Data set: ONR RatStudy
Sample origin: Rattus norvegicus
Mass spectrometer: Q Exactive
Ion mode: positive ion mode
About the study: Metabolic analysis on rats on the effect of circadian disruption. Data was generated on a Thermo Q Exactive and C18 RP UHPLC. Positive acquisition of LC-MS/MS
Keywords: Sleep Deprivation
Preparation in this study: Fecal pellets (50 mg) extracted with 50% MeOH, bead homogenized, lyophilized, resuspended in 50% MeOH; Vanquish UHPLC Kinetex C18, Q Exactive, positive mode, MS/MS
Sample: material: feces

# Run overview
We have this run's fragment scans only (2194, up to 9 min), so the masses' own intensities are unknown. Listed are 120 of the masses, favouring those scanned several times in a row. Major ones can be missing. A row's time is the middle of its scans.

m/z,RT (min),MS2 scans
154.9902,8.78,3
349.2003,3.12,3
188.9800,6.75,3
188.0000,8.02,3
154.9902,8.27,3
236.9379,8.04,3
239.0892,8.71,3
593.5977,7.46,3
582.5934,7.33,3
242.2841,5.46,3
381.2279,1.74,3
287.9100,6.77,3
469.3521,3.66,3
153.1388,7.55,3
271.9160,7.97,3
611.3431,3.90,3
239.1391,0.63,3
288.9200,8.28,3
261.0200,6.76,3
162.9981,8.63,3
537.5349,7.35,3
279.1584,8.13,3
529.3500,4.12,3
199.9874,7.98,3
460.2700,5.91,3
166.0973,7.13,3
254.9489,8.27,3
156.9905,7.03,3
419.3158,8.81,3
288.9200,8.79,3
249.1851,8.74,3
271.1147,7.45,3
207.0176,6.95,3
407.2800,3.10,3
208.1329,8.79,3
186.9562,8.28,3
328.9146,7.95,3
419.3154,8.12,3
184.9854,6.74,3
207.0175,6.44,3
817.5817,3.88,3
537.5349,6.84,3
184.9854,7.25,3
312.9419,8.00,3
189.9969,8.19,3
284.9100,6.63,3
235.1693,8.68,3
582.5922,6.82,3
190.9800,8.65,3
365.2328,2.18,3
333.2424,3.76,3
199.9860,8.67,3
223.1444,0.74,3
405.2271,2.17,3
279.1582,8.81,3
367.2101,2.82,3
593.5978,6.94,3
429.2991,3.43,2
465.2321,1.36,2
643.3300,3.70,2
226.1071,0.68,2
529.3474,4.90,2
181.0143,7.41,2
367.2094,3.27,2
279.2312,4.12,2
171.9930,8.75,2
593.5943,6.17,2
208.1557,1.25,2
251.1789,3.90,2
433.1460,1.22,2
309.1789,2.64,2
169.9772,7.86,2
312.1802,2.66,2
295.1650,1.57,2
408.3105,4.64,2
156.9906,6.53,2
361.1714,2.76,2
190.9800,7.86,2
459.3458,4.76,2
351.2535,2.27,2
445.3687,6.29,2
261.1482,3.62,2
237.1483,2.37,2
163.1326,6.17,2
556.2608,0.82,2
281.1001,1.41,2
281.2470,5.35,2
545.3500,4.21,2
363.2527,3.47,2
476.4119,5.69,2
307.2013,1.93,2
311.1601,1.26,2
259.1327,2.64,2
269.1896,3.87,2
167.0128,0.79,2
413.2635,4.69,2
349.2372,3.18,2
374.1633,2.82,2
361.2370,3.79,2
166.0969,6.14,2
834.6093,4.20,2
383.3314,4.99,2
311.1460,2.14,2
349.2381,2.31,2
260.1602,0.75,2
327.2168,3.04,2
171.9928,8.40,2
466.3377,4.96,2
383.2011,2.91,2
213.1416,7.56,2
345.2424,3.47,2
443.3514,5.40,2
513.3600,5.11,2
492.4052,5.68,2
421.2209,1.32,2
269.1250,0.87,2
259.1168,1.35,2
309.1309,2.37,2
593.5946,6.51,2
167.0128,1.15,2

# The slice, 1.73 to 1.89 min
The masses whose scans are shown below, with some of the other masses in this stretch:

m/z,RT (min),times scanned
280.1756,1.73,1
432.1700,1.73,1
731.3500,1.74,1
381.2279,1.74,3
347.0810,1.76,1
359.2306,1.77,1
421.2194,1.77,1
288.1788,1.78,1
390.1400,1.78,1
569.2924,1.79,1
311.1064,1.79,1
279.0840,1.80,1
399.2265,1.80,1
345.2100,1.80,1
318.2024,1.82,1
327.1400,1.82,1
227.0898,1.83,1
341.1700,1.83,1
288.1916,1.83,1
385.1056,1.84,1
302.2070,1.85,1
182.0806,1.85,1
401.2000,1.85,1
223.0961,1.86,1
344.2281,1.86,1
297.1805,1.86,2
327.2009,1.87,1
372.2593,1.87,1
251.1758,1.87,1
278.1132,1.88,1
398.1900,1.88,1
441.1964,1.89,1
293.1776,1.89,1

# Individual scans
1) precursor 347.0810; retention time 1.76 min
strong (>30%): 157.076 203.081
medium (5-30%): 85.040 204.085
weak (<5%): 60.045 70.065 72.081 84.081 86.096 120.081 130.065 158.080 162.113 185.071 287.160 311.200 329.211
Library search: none. Formula candidates: C15H15N4O4S+ 0.58. The first would be C15H14N4O4S as [M+H]+. If C15H15N4O4S+: peaks explained: 203.081 C11H11N2O2+, 157.076 C10H9N2+, 85.040 C3H5N2O+, 70.065 C4H8N+.

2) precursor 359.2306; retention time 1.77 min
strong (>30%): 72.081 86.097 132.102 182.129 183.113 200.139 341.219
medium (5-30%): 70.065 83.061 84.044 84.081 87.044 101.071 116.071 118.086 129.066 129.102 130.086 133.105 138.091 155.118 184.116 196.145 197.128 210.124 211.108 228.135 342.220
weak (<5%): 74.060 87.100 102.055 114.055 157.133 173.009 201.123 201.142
[M+H]+ of C16H30N4O5; a weak lead is Gln-Val-Leu, CC(C)CC(NC(=O)C(NC(=O)C(N)CCC(N)=O)C(C)C)C(=O)O or something close to it.
Peak formulas, by exact mass: 70.065: C4H8N+; 72.081: C4H10N+; 83.061: C4H7N2+; 84.044: C4H6NO+; 84.081: C5H10N+; 86.097: C5H12N+; 87.044: C4H7O2+; 101.071: C4H9N2O+; 116.071: C5H10NO2+; 118.086: C5H12NO2+; 129.066: C5H9N2O2+; 129.102: C6H13N2O+; 130.086: C6H12NO2+; 132.102: C6H14NO2+; 138.091: C8H12NO+; 155.118: C8H15N2O+; 157.133: C8H17N2O+; 182.129: C9H16N3O+; 183.113: C9H15N2O2+; 196.145: C10H18N3O+; 197.128: C10H17N2O2+; 200.139: C9H18N3O2+; 210.124: C10H16N3O2+; 211.108: C10H15N2O3+; 228.135: C10H18N3O3+; 341.219: C16H29N4O4+ (loss of H2O)
Chance of each structure for C16H30N4O5 [M+H]+: 0.33 Gln-Val-Leu, CC(C)CC(NC(=O)C(NC(=O)C(N)CCC(N)=O)C(C)C)C(=O)O; 0.12 Gln-Val-Ile, CCC(C)C(NC(=O)C(NC(=O)C(N)CCC(N)=O)C(C)C)C(=O)O; 0.55 other

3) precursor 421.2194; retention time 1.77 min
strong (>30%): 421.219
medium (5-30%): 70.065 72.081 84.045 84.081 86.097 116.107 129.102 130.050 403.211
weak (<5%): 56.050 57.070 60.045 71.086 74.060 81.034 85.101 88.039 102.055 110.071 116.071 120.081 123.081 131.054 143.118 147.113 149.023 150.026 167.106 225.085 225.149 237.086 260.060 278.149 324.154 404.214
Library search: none. Formula: undetermined. Neutral losses: H2O to 403.211. Low-mass fragments fit 130.050 C5H8NO3+, 120.081 C8H10N+, 116.071 C5H10NO2+, 88.039 C3H6NO2+, 86.097 C5H12N+, 84.081 C5H10N+, 84.045 C4H6NO+, 72.081 C4H10N+, 71.086 C5H11+, 70.065 C4H8N+, 57.070 C4H9+, 56.050 C3H6N+.

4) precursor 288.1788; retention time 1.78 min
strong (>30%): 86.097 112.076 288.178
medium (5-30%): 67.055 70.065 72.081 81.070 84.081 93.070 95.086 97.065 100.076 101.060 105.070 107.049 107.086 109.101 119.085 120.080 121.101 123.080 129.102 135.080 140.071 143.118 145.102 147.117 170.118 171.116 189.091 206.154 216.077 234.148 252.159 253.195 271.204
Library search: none. Formula candidates: C14H26NO5+ 0.10. Neutral losses: 2 H2O to 252.159, 3 H2O to 234.148. Low-mass fragments fit 147.117 C11H15+, 145.102 C11H13+, 119.085 C9H11+, 109.101 C8H13+, 107.086 C8H11+, 105.070 C8H9+, 95.086 C7H11+, 93.070 C7H9+, 86.097 C5H12N+, 84.081 C5H10N+, 81.070 C6H9+, 72.081 C4H10N+, 70.065 C4H8N+, 67.055 C5H7+.

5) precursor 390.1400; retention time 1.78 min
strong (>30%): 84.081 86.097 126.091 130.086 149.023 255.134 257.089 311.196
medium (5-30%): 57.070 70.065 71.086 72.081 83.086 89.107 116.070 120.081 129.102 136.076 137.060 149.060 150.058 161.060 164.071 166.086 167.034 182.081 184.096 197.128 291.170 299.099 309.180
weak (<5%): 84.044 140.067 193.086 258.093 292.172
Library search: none. Formula: undetermined. Low-mass fragments fit 120.081 C8H10N+, 116.070 C5H10NO2+, 89.107 C4H13N2+, 86.097 C5H12N+, 84.081 C5H10N+, 83.086 C6H11+, 72.081 C4H10N+, 71.086 C5H11+, 70.065 C4H8N+, 57.070 C4H9+.

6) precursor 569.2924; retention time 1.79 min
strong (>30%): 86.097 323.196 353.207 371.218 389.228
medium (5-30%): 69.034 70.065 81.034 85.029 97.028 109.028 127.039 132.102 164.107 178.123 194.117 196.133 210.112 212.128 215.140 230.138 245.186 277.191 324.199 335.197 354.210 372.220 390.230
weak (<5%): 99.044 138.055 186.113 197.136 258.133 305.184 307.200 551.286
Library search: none. Formula: undetermined. Neutral losses: C6H12O6 to 389.228, C12H20O10 to 245.186. Low-mass fragments fit 86.097 C5H12N+, 85.029 C4H5O2+, 70.065 C4H8N+.

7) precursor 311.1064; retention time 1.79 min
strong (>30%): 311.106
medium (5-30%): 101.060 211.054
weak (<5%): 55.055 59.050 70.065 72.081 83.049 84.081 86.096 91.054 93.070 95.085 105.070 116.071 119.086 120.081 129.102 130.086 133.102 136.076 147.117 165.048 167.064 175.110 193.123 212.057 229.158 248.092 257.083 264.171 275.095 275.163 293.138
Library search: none. Formula candidates: C14H19N2O4S+ 0.15. Neutral losses: C6H10O4 to 165.048. Low-mass fragments fit 147.117 C11H15+, 86.096 C5H12N+, 84.081 C5H10N+, 72.081 C4H10N+, 70.065 C4H8N+, 55.055 C4H7+.

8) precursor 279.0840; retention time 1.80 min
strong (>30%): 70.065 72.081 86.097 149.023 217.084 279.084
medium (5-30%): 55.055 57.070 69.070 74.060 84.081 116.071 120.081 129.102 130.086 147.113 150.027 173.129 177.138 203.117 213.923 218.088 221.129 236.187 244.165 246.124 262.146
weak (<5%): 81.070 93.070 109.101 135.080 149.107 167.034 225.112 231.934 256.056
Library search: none. Formula: undetermined. Low-mass fragments fit 120.081 C8H10N+, 116.071 C5H10NO2+, 86.097 C5H12N+, 84.081 C5H10N+, 74.060 C3H8NO+, 72.081 C4H10N+, 70.065 C4H8N+, 69.070 C5H9+, 57.070 C4H9+, 55.055 C4H7+.

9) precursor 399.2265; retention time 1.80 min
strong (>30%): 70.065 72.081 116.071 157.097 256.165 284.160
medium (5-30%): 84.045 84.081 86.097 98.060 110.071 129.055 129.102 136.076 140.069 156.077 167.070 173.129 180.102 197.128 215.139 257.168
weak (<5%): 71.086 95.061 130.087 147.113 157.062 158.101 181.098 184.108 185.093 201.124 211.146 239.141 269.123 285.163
Best ion formula, uncertain: C18H31N4O6+. Another ion of the same compound would help confirm this.
Peak formulas, by exact mass: 70.065: C4H8N+; 72.081: C4H10N+; 84.045: C4H6NO+; 84.081: C5H10N+; 86.097: C5H12N+; 95.061: C5H7N2+; 98.060: C5H8NO+; 110.071: C5H8N3+; 116.071: C5H10NO2+; 129.055: C6H9O3+; 129.102: C6H13N2O+; 136.076: C8H10NO+; 140.069: C5H8N4O+•; 156.077: C6H10N3O2+; 157.097: C7H13N2O2+; 167.070: C9H11O3+; 173.129: C8H17N2O2+; 180.102: C10H14NO2+; 184.108: C8H14N3O2+; 185.093: C8H13N2O3+; 197.128: C10H17N2O2+; 215.139: C10H19N2O3+; 256.165: C12H22N3O3+; 284.160: C13H22N3O4+

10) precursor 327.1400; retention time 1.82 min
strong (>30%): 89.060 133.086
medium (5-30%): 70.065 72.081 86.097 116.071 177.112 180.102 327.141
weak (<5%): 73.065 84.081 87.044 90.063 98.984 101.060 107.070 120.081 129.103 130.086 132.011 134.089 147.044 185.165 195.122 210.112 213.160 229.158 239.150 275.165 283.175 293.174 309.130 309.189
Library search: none. Formula candidates: C11H23N2O9+ 0.67. The first would be C11H22N2O9 as [M+H]+. If C11H23N2O9+: fragments: 180.102 C10H14NO2+, 177.112 C8H17O4+, 133.086 C6H13O3+, 116.071 C5H10NO2+, 89.060 C4H9O2+, 86.097 C5H12N+, 72.081 C4H10N+, 70.065 C4H8N+.

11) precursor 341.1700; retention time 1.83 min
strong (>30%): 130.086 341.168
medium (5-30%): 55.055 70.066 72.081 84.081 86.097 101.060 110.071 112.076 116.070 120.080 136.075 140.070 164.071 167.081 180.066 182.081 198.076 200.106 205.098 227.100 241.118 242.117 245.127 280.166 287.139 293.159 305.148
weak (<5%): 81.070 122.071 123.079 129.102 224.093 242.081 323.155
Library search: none. Formula candidates: C16H25N2O6+ 0.86. The first would be C16H24N2O6 as [M+H]+. If C16H25N2O6+: fragments: 305.148 C16H21N2O4+, 287.139 C16H19N2O3+, 245.127 C14H17N2O2+, 242.117 C15H16NO2+, 242.081 C14H12NO3+, 241.118 C11H17N2O4+, 224.093 C11H14NO4+, 205.098 C11H13N2O2+, 200.106 C13H14NO+, 198.076 C9H12NO4+, 182.081 C9H12NO3+, 180.066 C9H10NO3+, 167.081 C8H11N2O2+, 164.071 C9H10NO2+, 140.070 C7H10NO2+, 136.075 C8H10NO+, 130.086 C6H12NO2+, 129.102 C6H13N2O+, 123.079 C8H11O+, 120.080 C8H10N+, 116.070 C5H10NO2+, 112.076 C6H10NO+, 101.060 C5H9O2+, 86.097 C5H12N+, 84.081 C5H10N+, 81.070 C6H9+, 72.081 C4H10N+, 70.066 C4H8N+, 55.055 C4H7+. Neutral losses: 2 H2O to 305.148, 3 H2O to 287.139.

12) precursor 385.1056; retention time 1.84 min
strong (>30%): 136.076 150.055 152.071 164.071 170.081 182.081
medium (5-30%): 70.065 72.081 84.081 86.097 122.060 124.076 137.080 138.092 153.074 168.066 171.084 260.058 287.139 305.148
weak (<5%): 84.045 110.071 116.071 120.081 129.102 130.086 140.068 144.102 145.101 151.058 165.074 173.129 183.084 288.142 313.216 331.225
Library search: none. Formula candidates: C16H21N2O7S+ 0.23. Neutral losses: SO3 to 305.148. Low-mass fragments fit 86.097 C5H12N+, 84.081 C5H10N+, 72.081 C4H10N+, 70.065 C4H8N+.

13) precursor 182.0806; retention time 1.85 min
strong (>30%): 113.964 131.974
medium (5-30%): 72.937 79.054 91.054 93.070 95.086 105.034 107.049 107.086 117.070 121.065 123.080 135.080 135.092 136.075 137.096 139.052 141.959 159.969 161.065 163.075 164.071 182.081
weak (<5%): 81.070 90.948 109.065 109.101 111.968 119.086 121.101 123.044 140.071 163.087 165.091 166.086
Best ion formula, uncertain: C9H12NO3+. Some main peaks are unassigned, so the spectrum may be mixed.

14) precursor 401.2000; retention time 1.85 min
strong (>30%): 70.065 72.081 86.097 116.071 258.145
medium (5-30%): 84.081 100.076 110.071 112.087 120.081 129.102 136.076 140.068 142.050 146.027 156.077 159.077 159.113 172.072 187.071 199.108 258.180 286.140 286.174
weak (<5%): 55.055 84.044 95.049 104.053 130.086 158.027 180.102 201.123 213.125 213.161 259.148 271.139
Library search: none. Formula: undetermined. Low-mass fragments fit 142.050 C6H8NO3+, 120.081 C8H10N+, 116.071 C5H10NO2+, 86.097 C5H12N+, 84.081 C5H10N+, 72.081 C4H10N+, 70.065 C4H8N+.

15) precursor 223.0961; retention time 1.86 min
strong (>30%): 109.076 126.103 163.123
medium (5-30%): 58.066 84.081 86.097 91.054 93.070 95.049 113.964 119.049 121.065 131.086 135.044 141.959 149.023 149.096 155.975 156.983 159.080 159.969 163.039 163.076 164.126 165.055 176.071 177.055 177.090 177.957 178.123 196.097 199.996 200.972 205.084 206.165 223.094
C12H15O4+; most likely C12H14O4 as [M+H]+. No structure assigned. Some main peaks are unassigned, so the spectrum may be mixed.

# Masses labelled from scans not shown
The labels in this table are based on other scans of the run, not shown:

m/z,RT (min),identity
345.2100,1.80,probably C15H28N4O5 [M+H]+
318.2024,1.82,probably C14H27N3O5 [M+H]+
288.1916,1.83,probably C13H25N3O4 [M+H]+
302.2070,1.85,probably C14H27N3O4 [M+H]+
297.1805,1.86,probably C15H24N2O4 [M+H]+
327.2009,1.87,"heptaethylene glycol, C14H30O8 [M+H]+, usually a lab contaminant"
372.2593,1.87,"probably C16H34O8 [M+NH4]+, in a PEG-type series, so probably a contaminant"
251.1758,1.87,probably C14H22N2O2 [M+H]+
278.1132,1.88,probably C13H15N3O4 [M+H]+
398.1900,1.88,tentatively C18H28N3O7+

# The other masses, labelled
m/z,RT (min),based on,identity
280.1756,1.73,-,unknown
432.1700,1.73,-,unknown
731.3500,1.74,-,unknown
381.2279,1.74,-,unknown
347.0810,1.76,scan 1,unknown
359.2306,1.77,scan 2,"tentatively Gln-Val-Leu or an isomer, C16H30N4O5 [M+H]+"
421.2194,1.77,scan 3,unknown
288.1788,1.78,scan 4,unknown
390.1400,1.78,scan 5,unknown
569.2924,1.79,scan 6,unknown
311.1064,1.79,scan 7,unknown
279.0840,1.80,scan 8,unknown
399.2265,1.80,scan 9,tentatively C18H31N4O6+
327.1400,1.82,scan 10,unknown
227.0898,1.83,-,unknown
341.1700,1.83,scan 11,unknown
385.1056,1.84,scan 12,unknown
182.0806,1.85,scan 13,tentatively C9H12NO3+ (the spectrum may be mixed)
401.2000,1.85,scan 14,unknown
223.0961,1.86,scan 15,probably C12H14O4 [M+H]+ (the spectrum may be mixed)
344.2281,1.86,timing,"probably [M+NH4]+ of the molecule that gives 327.2009 (heptaethylene glycol), usually a lab contaminant"
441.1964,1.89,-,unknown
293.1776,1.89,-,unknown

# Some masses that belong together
- At 1.87 min, 2 masses probably come from one molecule, heptaethylene glycol (C14H30O8), usually a lab contaminant: 327.2009 [M+H]+ and 344.2281 [M+NH4]+.